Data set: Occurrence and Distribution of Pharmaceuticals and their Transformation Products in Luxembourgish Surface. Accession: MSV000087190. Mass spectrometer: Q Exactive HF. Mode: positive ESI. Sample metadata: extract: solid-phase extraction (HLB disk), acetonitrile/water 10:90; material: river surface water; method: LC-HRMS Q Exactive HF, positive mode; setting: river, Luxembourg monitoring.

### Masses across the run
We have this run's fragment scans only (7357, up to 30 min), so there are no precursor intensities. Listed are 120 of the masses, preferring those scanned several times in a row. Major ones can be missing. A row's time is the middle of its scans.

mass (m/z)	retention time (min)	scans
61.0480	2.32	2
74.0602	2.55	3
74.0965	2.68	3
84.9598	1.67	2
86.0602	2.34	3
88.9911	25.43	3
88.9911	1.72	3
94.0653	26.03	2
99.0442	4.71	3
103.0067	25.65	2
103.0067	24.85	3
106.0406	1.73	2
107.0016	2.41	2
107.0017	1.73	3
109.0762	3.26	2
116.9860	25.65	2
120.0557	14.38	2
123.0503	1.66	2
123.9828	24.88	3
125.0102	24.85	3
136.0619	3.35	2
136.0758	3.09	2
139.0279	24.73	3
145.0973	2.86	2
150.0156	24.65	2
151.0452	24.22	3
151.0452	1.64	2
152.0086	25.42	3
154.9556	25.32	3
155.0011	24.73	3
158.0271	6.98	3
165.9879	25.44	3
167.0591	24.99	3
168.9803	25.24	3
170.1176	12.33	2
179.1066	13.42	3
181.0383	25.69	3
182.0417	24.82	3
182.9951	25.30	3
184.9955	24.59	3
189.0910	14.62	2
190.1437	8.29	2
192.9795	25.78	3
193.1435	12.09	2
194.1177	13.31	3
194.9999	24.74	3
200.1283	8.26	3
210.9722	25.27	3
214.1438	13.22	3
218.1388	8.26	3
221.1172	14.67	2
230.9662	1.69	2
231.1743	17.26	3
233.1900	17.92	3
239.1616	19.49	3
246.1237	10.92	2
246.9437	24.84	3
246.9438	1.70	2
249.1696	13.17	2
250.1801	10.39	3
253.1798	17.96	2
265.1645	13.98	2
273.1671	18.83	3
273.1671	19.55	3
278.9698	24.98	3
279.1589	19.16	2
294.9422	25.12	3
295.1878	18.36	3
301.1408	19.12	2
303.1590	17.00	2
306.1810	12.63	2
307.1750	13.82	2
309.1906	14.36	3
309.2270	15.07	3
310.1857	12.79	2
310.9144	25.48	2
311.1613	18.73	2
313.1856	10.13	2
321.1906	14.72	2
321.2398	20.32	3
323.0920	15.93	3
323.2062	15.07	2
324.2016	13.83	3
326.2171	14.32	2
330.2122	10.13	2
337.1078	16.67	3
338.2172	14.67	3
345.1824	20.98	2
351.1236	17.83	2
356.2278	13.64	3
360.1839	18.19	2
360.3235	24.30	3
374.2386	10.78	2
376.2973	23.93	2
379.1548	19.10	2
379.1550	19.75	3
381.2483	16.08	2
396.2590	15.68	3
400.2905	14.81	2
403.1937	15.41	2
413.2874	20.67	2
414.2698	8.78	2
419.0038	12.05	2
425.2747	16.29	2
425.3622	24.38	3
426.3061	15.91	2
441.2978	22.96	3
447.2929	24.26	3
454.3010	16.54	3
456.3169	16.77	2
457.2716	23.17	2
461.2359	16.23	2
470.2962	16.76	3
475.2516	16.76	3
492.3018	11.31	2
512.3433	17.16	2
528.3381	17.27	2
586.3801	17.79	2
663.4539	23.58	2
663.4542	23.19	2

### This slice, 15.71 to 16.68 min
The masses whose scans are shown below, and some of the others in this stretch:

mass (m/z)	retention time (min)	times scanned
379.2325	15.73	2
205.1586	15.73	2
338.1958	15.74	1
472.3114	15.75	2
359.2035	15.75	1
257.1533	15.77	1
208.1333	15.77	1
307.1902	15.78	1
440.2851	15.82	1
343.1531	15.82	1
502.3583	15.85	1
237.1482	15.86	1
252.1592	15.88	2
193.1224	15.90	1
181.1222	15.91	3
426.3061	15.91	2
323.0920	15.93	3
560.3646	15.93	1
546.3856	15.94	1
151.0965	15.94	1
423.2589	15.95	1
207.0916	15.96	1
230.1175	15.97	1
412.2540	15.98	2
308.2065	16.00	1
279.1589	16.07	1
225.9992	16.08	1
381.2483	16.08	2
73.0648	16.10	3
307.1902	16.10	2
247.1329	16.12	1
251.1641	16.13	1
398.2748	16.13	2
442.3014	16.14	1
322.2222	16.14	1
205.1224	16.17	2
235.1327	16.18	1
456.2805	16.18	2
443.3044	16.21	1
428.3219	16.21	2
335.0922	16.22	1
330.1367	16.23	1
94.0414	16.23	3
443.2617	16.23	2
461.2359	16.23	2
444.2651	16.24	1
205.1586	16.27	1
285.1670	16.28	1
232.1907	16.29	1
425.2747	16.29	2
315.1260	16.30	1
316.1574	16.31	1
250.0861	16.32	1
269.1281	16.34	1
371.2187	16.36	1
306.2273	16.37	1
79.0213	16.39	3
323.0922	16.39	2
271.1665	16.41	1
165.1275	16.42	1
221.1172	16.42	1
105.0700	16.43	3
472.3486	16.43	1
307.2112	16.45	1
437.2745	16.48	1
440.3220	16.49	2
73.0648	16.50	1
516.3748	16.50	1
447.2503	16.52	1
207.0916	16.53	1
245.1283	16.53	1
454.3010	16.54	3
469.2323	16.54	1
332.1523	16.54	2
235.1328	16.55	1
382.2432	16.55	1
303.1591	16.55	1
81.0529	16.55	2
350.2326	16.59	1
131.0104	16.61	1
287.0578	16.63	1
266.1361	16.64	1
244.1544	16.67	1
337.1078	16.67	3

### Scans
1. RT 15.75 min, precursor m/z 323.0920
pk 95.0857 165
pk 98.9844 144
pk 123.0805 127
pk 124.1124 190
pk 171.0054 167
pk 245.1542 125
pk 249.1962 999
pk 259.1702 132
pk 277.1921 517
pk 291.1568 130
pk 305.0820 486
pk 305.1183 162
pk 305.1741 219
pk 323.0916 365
Neutral losses: H2O to 305.0820. Fragments with one fitting formula: 124.1124 C8H14N+, 123.0805 C8H11O+, 95.0857 C7H11+.

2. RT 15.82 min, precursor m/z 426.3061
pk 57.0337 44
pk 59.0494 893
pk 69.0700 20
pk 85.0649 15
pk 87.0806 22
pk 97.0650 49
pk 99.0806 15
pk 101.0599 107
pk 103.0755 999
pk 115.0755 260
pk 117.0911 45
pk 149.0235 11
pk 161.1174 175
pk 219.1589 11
Ion C20H44NO8+, likely [M+NH4]+ of C20H40O8; structure open.
Annotated peaks:
57.0337 C3H5O+
59.0494 C3H7O+
97.0650 C6H9O+
101.0599 C5H9O2+
103.0755 C5H11O2+
115.0755 C6H11O2+
117.0911 C6H13O2+
161.1174 C8H17O3+

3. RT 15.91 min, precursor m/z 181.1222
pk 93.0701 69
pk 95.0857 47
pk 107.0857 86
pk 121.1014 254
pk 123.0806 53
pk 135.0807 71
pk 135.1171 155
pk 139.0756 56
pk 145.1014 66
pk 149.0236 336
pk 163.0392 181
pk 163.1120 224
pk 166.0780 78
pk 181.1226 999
The ion is C11H17O2+.
Annotated peaks:
93.0701 C7H9+ (C4H8O2 lost)
95.0857 C7H11+ (C4H6O2 lost)
107.0857 C8H11+ (C3H6O2 lost)
121.1014 C9H13+ (C2H4O2 lost)
123.0806 C8H11O+ (C3H6O lost)
135.0807 C9H11O+ (C2H6O lost)
135.1171 C10H15+ (CH2O2 lost)
139.0756 C8H11O2+ (C3H6 lost)
145.1014 C11H13+ (2 H2O lost)
163.1120 C11H15O+ (H2O lost)
181.1226 C11H17O2+ (precursor)

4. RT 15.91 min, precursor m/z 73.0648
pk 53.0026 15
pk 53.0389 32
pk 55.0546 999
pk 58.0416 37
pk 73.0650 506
Ion C4H9O+, likely [M+H]+ of C4H8O; structure open. Class: Organooxygen compounds.
Annotated peaks:
55.0546 C4H7+ (H2O lost)
73.0650 C4H9O+ (precursor)
Ranked candidates for C4H8O [M+H]+:
Butanone, CCC(C)=O 47%
2-methylpropanal, CC(C)C=O 11%
other 42%

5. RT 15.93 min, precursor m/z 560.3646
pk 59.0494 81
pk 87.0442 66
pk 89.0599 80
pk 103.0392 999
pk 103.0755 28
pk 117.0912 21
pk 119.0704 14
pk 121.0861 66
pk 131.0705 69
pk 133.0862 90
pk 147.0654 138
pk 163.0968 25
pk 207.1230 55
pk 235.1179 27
Ion C25H54NO12+, likely [M+NH4]+ of C25H50O12; structure open. Class: Carboxylic acids and derivatives.
Annotated peaks:
59.0494 C3H7O+
87.0442 C4H7O2+
89.0599 C4H9O2+
103.0392 C4H7O3+
121.0861 C5H13O3+
131.0705 C6H11O3+
133.0862 C6H13O3+
147.0654 C6H11O4+
207.1230 C9H19O5+
Ranked candidates for C25H50O12 [M+NH4]+:
COCCOCCOCCOCCOCCOCCOCCOCCOCCOCC(=O)OC(C)(C)C 50%
other 50%

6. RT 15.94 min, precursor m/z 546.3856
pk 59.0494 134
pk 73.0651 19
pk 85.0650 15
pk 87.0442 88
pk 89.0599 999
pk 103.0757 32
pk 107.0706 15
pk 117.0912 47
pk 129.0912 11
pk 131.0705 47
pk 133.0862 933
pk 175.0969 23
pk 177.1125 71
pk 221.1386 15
Ion C25H56NO11+, likely [M+NH4]+ of C25H52O11; structure open.
Annotated peaks:
59.0494 C3H7O+
87.0442 C4H7O2+
89.0599 C4H9O2+
117.0912 C6H13O2+
131.0705 C6H11O3+
133.0862 C6H13O3+
177.1125 C8H17O4+
Ranked candidates for C25H52O11 [M+NH4]+:
CC(CO)OCC(C)OCC(C)OCC(C)OCC(C)OCCOCCOCCOCCOCCO (in silico) 11%
CC(O)COC(C)COC(C)COC(C)COC(C)COCCOCCOCCOCCOCCO (in silico) 5%
other 84%

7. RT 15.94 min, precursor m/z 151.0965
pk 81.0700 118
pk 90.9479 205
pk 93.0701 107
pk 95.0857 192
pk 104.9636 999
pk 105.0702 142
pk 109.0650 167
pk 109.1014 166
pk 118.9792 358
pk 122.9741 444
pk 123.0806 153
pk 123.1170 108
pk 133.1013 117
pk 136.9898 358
Ion C6H15O4+, likely [M+H]+ of C6H14O4; structure open. Some main peaks are unassigned, so the spectrum may be mixed.

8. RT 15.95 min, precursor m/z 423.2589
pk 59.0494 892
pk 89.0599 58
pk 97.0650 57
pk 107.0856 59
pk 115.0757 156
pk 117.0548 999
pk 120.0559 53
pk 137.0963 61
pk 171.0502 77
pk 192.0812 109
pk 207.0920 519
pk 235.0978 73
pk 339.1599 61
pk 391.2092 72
Tentative composition C20H39O9+. Another ion of the same compound would help confirm this.
Annotated peaks:
59.0494 C3H7O+
89.0599 C4H9O2+
97.0650 C6H9O+
107.0856 C8H11+
115.0757 C6H11O2+
117.0548 C5H9O3+
137.0963 C9H13O+
171.0502 C4H11O7+

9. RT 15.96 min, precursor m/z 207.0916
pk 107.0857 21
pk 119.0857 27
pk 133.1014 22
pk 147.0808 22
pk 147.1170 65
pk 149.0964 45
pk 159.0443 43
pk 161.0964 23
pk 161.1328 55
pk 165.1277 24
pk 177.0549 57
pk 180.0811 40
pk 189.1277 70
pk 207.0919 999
Tentative composition C14H11N2+. The call may need more than this one scan.

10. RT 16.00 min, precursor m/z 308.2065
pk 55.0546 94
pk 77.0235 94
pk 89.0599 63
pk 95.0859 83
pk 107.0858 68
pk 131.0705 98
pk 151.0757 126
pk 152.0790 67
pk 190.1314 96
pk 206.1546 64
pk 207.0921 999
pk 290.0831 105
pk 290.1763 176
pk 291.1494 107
Fragments with one fitting formula: 131.0705 C6H11O3+, 107.0858 C8H11+, 95.0859 C7H11+, 89.0599 C4H9O2+, 77.0235 C2H5O3+, 55.0546 C4H7+.

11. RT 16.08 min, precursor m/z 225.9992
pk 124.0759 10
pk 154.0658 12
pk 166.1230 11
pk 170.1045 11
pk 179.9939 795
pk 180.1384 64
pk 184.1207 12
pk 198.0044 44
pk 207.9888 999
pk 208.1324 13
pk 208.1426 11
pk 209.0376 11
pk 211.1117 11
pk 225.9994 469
Likely 2-(1,3-benzothiazol-2-ylsulfanyl)acetic acid, O=C(O)CSc1nc2ccccc2s1 (C9H7NO2S2, [M+H]+). Class: Benzothiazoles.
Annotated peaks:
179.9939 C8H6NS2+ (CH2O2 lost)
198.0044 C8H8NOS2+ (CO lost)
207.9888 C9H6NOS2+ (H2O lost)
225.9994 C9H8NO2S2+ (precursor)
Ranked candidates for C9H7NO2S2 [M+H]+:
2-(1,3-benzothiazol-2-ylsulfanyl)acetic acid, O=C(O)CSc1nc2ccccc2s1 79%
other 21%

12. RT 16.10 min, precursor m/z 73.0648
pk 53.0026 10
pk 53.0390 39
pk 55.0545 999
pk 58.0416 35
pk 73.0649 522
Ion C4H9O+, likely [M+H]+ of C4H8O; structure open. Class: Organooxygen compounds.
Annotated peaks:
55.0545 C4H7+ (H2O lost)
73.0649 C4H9O+ (precursor)
Ranked candidates for C4H8O [M+H]+:
Butanone, CCC(C)=O 47%
2-methylpropanal, CC(C)C=O 11%
other 42%

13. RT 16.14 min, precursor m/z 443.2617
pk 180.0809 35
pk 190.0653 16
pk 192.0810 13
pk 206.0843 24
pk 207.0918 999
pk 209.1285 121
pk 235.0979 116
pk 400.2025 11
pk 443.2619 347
Unassigned.

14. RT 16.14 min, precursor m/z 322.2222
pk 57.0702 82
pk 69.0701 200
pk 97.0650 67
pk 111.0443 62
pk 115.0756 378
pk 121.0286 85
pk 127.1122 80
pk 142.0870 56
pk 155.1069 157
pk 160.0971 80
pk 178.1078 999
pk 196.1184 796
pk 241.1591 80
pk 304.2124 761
Ion C15H32NO6+, likely [M+H]+ of C15H31NO6; structure open. Class: Fatty Acyls.
Annotated peaks:
57.0702 C4H9+
69.0701 C5H9+
97.0650 C6H9O+
111.0443 C6H7O2+
115.0756 C6H11O2+
121.0286 C7H5O2+
127.1122 C8H15O+
142.0870 C7H12NO2+
155.1069 C9H15O2+
160.0971 C7H14NO3+
178.1078 C7H16NO4+
196.1184 C7H18NO5+
304.2124 C15H30NO5+ (H2O lost)
Ranked candidates for C15H31NO6 [M+H]+:
CCCCCCCC(=O)N(C)CC(O)C(O)C(O)C(O)CO 44%
other 56%

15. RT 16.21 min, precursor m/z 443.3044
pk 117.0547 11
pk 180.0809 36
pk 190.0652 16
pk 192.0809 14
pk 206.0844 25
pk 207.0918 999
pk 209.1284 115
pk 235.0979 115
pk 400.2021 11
Tentative composition C20H44NO9+. The selected precursor is its M+1 isotope peak.

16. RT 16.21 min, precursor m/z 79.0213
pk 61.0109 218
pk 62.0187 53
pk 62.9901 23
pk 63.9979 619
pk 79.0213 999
Dimethyl sulfoxide, C[S+](C)[O-]; C2H6OS, [M+H]+. No standard was run.
Annotated peaks:
61.0109 C2H5S+ (H2O lost)
79.0213 C2H7OS+ (precursor)
Ranked candidates for C2H6OS [M+H]+:
Dimethyl sulfoxide, C[S+](C)[O-] 90%
other 10%

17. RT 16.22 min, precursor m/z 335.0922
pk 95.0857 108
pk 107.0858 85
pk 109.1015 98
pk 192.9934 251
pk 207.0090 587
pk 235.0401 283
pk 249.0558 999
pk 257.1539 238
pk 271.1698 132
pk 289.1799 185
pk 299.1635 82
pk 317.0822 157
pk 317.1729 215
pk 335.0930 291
Tentative composition C15H20NaO5S+. Another ion of the same compound would help confirm this.
Annotated peaks:
95.0857 C7H11+
107.0858 C8H11+
109.1015 C8H13+
192.9934 C7H6NaO3S+
207.0090 C8H8NaO3S+
235.0401 C10H12NaO3S+
249.0558 C11H14NaO3S+ (C4H6O2 lost)
317.0822 C15H18NaO4S+ (H2O lost)
335.0930 C15H20NaO5S+ (precursor)

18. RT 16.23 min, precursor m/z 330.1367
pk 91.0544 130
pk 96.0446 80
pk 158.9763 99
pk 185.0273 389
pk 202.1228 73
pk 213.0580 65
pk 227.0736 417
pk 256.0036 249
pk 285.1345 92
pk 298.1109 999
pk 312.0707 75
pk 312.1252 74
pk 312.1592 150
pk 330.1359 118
Likely Metolachlor ESA, CCc1cccc(C)c1N(C(=O)CS(=O)(=O)O)C(C)COC (C15H23NO5S, [M+H]+).
Annotated peaks:
91.0544 C7H7+ benzyl/tropylium
96.0446 C5H6NO+
185.0273 C8H9O3S+
202.1228 C13H16NO+
213.0580 C10H13O3S+
227.0736 C11H15O3S+
298.1109 C14H20NO4S+ (CH4O lost)
330.1359 C15H24NO5S+ (precursor)
Ranked candidates for C15H23NO5S [M+H]+:
Metolachlor ESA, CCc1cccc(C)c1N(C(=O)CS(=O)(=O)O)C(C)COC 75%
other 25%

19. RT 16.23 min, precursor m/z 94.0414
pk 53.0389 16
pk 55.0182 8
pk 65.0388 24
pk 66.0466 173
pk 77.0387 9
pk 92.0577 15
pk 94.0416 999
Neutral losses: CO to 66.0466. Fragments with one fitting formula: 65.0388 C5H5+, 53.0389 C4H5+.

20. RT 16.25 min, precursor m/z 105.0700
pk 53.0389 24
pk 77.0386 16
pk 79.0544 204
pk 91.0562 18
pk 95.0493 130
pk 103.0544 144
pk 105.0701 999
The ion is C8H9+.

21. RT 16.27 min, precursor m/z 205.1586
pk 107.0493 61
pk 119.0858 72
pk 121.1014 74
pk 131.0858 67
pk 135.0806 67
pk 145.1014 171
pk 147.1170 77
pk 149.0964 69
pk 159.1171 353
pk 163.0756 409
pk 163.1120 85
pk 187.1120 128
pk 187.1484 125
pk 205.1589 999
The ion is C14H21O+.
Annotated peaks:
107.0493 C7H7O+ (C7H14 lost)
119.0858 C9H11+ (C5H10O lost)
121.1014 C9H13+ (C5H8O lost)
131.0858 C10H11+ (C4H10O lost)
135.0806 C9H11O+ (C5H10 lost)
145.1014 C11H13+ (C3H8O lost)
147.1170 C11H15+ (C3H6O lost)
149.0964 C10H13O+ (C4H8 lost)
159.1171 C12H15+ (C2H6O lost)
163.1120 C11H15O+ (C3H6 lost)
187.1484 C14H19+ (H2O lost)
205.1589 C14H21O+ (precursor)

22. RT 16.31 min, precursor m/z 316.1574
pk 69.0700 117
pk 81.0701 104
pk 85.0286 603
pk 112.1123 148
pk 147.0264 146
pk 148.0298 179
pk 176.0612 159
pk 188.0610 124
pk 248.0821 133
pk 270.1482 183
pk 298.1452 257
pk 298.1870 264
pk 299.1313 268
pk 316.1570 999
Neutral losses: NH3 to 299.1313. Fragments with one fitting formula: 112.1123 C7H14N+, 85.0286 C4H5O2+, 81.0701 C6H9+, 69.0700 C5H9+.

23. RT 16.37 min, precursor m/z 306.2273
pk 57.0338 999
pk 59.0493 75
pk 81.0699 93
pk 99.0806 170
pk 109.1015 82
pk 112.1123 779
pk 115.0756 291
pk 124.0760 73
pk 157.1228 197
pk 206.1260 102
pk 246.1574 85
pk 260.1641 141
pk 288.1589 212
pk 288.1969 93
The ion is C15H32NO5+. A better scan would help confirm this.
Annotated peaks:
57.0338 C3H5O+
59.0493 C3H7O+
81.0699 C6H9+
99.0806 C6H11O+
109.1015 C8H13+
115.0756 C6H11O2+
157.1228 C9H17O2+

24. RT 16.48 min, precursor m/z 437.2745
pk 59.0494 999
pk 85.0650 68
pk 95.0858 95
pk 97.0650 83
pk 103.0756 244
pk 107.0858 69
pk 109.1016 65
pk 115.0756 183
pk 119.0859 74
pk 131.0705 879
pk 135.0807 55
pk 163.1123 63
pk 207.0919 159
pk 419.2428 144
Ranked ion formulas (unconfirmed): C21H41O9+, score 0.52. Top candidate: [M+H]+ of C21H40O9. Assuming C21H41O9+: peaks explained: 163.1123 C11H15O+, 135.0807 C9H11O+, 131.0705 C6H11O3+, 119.0859 C9H11+, 115.0756 C6H11O2+, 109.1016 C8H13+, 107.0858 C8H11+, 103.0756 C5H11O2+, 97.0650 C6H9O+, 95.0858 C7H11+, 85.0650 C5H9O+, 59.0494 C3H7O+.

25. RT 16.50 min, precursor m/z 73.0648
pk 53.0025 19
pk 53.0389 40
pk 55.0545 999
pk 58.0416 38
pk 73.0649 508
Ion C4H9O+, likely [M+H]+ of C4H8O; structure open. Class: Organooxygen compounds.
Annotated peaks:
55.0545 C4H7+ (H2O lost)
73.0649 C4H9O+ (precursor)
Ranked candidates for C4H8O [M+H]+:
Butanone, CCC(C)=O 47%
2-methylpropanal, CC(C)C=O 11%
other 42%

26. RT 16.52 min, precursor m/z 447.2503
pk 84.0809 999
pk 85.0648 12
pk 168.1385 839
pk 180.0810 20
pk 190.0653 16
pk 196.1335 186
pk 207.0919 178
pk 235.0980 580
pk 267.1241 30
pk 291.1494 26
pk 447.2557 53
Likely CCCCC(=O)NC1(C(=O)NCc2ccc(-c3ccccc3-c3nn[nH]n3)cc2)CCCC1 (C25H30N6O2, [M+H]+).
Annotated peaks:
84.0809 C5H10N+
168.1385 C10H18NO+ (*C1(NC(=O)CCCC)CCCC1)
196.1335 C11H18NO2+ (*C(=O)C1(NC(=O)CCCC)CCCC1)
207.0919 C14H11N2+
235.0980 C14H11N4+ (*Cc1ccc(-c2ccccc2-c2nn[nH]n2)cc1)
447.2557 C25H31N6O2+ (precursor)
Ranked candidates for C25H30N6O2 [M+H]+:
CCCCC(=O)NC1(C(=O)NCc2ccc(-c3ccccc3-c3nn[nH]n3)cc2)CCCC1 76%
other 24%

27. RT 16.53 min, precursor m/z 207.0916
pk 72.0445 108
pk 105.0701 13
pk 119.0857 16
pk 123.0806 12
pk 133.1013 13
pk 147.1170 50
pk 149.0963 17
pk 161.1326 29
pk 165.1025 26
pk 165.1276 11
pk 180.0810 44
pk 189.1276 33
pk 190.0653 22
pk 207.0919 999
Tentative composition C14H11N2+. The call may need more than this one scan.

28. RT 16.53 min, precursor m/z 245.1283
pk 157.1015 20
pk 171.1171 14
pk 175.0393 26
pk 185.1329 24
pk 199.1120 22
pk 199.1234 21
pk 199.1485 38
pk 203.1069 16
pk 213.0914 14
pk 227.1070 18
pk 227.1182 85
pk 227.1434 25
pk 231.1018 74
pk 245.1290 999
Neutral losses: H2O to 227.1182, CH2O2 to 199.1234. Fragments with one fitting formula: 171.1171 C13H15+, 157.1015 C12H13+.

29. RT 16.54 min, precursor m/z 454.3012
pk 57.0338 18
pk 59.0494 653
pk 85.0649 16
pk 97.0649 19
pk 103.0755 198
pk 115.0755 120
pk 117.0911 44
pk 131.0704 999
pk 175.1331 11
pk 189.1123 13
Tentative composition C21H44NO9+.
Annotated peaks:
59.0494 C3H7O+
103.0755 C5H11O2+
115.0755 C6H11O2+
117.0911 C6H13O2+
131.0704 C6H11O3+

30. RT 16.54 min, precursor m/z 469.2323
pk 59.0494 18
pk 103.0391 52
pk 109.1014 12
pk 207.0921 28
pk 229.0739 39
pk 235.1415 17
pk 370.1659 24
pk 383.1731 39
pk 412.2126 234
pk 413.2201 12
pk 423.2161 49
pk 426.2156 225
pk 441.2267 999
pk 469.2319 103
Appears at about the same time as scan 26, and together they fit one molecule, C25H30N6O2, as [M+H]+ there and [M+Na]+ here. That would make the ion C25H30N6NaO2+.

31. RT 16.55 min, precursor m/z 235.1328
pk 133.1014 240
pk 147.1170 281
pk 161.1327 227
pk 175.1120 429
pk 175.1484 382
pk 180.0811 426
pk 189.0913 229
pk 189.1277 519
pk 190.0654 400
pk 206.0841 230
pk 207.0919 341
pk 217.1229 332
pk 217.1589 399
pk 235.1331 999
Ion C14H19O3+, likely [M+H]+ of C14H18O3; structure open.
Annotated peaks:
133.1014 C10H13+
147.1170 C11H15+ (C3H4O3 lost)
161.1327 C12H17+ (C2H2O3 lost)
175.1120 C12H15O+ (C2H4O2 lost)
189.0913 C12H13O2+ (C2H6O lost)
189.1277 C13H17O+ (CH2O2 lost)
217.1229 C14H17O2+ (H2O lost)
235.1331 C14H19O3+ (precursor)

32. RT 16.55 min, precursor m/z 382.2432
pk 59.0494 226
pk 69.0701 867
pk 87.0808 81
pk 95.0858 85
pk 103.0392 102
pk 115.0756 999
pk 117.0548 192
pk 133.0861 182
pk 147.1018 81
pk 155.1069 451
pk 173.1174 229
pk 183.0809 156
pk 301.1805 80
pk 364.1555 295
Ion C17H36NO8+, likely [M+NH4]+ of C17H32O8; structure open. A better scan would help confirm this.
Annotated peaks:
59.0494 C3H7O+
69.0701 C5H9+
87.0808 C5H11O+
95.0858 C7H11+
103.0392 C4H7O3+
115.0756 C6H11O2+
117.0548 C5H9O3+
133.0861 C6H13O3+
147.1018 C7H15O3+
155.1069 C9H15O2+
173.1174 C9H17O3+
183.0809 C13H11O+

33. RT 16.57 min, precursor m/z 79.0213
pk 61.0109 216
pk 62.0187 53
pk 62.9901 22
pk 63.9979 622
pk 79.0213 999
Dimethyl sulfoxide, C[S+](C)[O-]; C2H6OS, [M+H]+. No standard was run.
Annotated peaks:
61.0109 C2H5S+ (H2O lost)
79.0213 C2H7OS+ (precursor)
Ranked candidates for C2H6OS [M+H]+:
Dimethyl sulfoxide, C[S+](C)[O-] 90%
other 10%

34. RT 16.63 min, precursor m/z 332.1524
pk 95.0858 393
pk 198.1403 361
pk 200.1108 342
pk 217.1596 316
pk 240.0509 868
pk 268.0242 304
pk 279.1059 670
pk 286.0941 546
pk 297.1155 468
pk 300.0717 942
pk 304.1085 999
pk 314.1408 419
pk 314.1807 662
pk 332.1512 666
Neutral losses: H2O + NH3 to 297.1155, C5H8O4 to 200.1108. Fragments with one fitting formula: 95.0858 C7H11+.

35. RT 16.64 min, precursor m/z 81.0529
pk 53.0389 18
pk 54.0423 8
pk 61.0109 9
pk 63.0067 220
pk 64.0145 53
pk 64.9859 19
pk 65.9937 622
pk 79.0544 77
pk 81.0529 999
Tentative composition C5H6N+. The selected precursor is its M+1 isotope peak.

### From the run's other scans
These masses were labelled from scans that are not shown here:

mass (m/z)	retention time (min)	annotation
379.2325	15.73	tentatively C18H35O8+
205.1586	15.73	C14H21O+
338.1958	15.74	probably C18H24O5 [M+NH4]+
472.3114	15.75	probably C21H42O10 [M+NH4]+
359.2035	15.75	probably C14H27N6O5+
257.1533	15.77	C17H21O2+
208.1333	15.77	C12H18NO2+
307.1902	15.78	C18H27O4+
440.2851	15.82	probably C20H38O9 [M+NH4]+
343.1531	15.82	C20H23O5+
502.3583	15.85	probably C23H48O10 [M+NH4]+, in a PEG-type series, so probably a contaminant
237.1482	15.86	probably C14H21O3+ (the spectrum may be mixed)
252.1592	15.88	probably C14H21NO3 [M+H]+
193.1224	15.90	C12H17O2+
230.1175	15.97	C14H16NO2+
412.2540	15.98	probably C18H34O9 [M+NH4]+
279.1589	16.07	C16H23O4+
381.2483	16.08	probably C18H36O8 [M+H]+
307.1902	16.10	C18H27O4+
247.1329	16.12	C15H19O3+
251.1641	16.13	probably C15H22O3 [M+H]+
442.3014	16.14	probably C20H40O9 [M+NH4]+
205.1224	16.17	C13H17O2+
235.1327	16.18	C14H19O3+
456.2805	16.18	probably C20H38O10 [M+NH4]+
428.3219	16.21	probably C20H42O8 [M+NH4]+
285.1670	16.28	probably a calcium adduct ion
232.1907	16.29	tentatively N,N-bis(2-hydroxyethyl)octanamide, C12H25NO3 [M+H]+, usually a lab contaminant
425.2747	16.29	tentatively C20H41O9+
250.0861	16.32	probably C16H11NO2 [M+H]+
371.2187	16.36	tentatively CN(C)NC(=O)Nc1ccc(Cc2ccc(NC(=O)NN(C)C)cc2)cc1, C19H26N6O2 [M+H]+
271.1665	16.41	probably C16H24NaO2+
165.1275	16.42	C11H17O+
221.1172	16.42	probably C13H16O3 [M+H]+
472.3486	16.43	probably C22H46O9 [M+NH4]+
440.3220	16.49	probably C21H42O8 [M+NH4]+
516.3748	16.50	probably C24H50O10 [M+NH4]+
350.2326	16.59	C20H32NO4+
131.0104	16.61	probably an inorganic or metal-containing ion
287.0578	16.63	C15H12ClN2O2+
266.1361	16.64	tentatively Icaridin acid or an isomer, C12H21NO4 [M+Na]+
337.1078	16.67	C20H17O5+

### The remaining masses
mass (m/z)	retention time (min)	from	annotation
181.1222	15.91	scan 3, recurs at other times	C11H17O2+ (perhaps background, or a peak's tail)
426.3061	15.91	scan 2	probably C20H40O8 [M+NH4]+
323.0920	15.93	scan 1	unknown
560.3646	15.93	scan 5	probably C25H50O12 [M+NH4]+
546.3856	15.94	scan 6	probably C25H52O11 [M+NH4]+, in a PEG-type series, so probably a contaminant
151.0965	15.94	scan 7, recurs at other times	probably C6H14O4 [M+H]+ (the spectrum may be mixed) (perhaps background, or a peak's tail)
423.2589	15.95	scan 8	tentatively C20H39O9+
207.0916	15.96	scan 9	tentatively C14H11N2+
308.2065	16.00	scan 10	unknown
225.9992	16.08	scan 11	likely 2-(1,3-benzothiazol-2-ylsulfanyl)acetic acid, C9H7NO2S2 [M+H]+, usually a lab contaminant
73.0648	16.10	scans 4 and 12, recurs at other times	probably C4H8O [M+H]+ (perhaps background, or a peak's tail)
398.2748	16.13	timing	probably [M+NH4]+ of the molecule that gives 381.2483 (C18H36O8)
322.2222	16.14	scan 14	probably C15H31NO6 [M+H]+
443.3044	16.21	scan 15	perhaps an isotope peak of C20H44NO9+
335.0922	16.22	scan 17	tentatively C15H20NaO5S+
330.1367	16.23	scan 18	likely Metolachlor ESA, C15H23NO5S [M+H]+
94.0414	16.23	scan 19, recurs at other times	unknown (perhaps background, or a peak's tail)
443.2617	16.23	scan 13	unknown
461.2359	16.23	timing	probably [M+Na]+ of the molecule that gives 456.2805 (C20H38O10)
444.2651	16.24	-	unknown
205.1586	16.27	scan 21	C14H21O+
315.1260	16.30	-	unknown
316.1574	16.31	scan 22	unknown
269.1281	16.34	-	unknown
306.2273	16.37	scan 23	probably C15H32NO5+
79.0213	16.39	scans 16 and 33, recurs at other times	Dimethyl sulfoxide, C2H6OS [M+H]+, usually a lab contaminant (perhaps background, or a peak's tail)
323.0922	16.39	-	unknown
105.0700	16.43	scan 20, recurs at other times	probably C8H9+ (perhaps background, or a peak's tail)
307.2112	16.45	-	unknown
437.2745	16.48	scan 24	unknown
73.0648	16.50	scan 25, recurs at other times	probably C4H8O [M+H]+ (perhaps background, or a peak's tail)
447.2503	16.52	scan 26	likely CCCCC(=O)NC1(C(=O)NCc2ccc(-c3ccccc3-c3nn[nH]n3)cc2)CCCC1, C25H30N6O2 [M+H]+
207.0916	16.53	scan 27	tentatively C14H11N2+
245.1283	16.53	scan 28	unknown
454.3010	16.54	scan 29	tentatively C21H44NO9+
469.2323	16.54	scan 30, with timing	probably [M+Na]+ of the molecule that gives 447.2503 (C25H30N6O2)
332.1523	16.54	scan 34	unknown
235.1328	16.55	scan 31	probably C14H18O3 [M+H]+
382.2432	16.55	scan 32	probably C17H32O8 [M+NH4]+
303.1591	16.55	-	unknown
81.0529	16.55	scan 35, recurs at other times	perhaps an isotope peak of C5H6N+ (perhaps background, or a peak's tail)
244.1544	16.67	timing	probably [M+H]+ of the molecule that gives 266.1361 (tentatively Icaridin acid or an isomer)

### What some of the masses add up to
- At 16.08 min, 2 masses probably come from one molecule, C18H36O8: 381.2483 [M+H]+ and 398.2748 [M+NH4]+.
- At 16.18 min, 2 masses probably come from one molecule, C20H38O10: 456.2805 [M+NH4]+ and 461.2359 [M+Na]+.
- At 16.52 min, 2 masses probably come from one molecule, likely CCCCC(=O)NC1(C(=O)NCc2ccc(-c3ccccc3-c3nn[nH]n3)cc2)CCCC1 (C25H30N6O2): 447.2503 [M+H]+ and 469.2323 [M+Na]+.
- At 16.64 min, 2 masses probably come from one molecule, tentatively Icaridin acid or an isomer (C12H21NO4): 266.1361 [M+Na]+ and 244.1544 [M+H]+.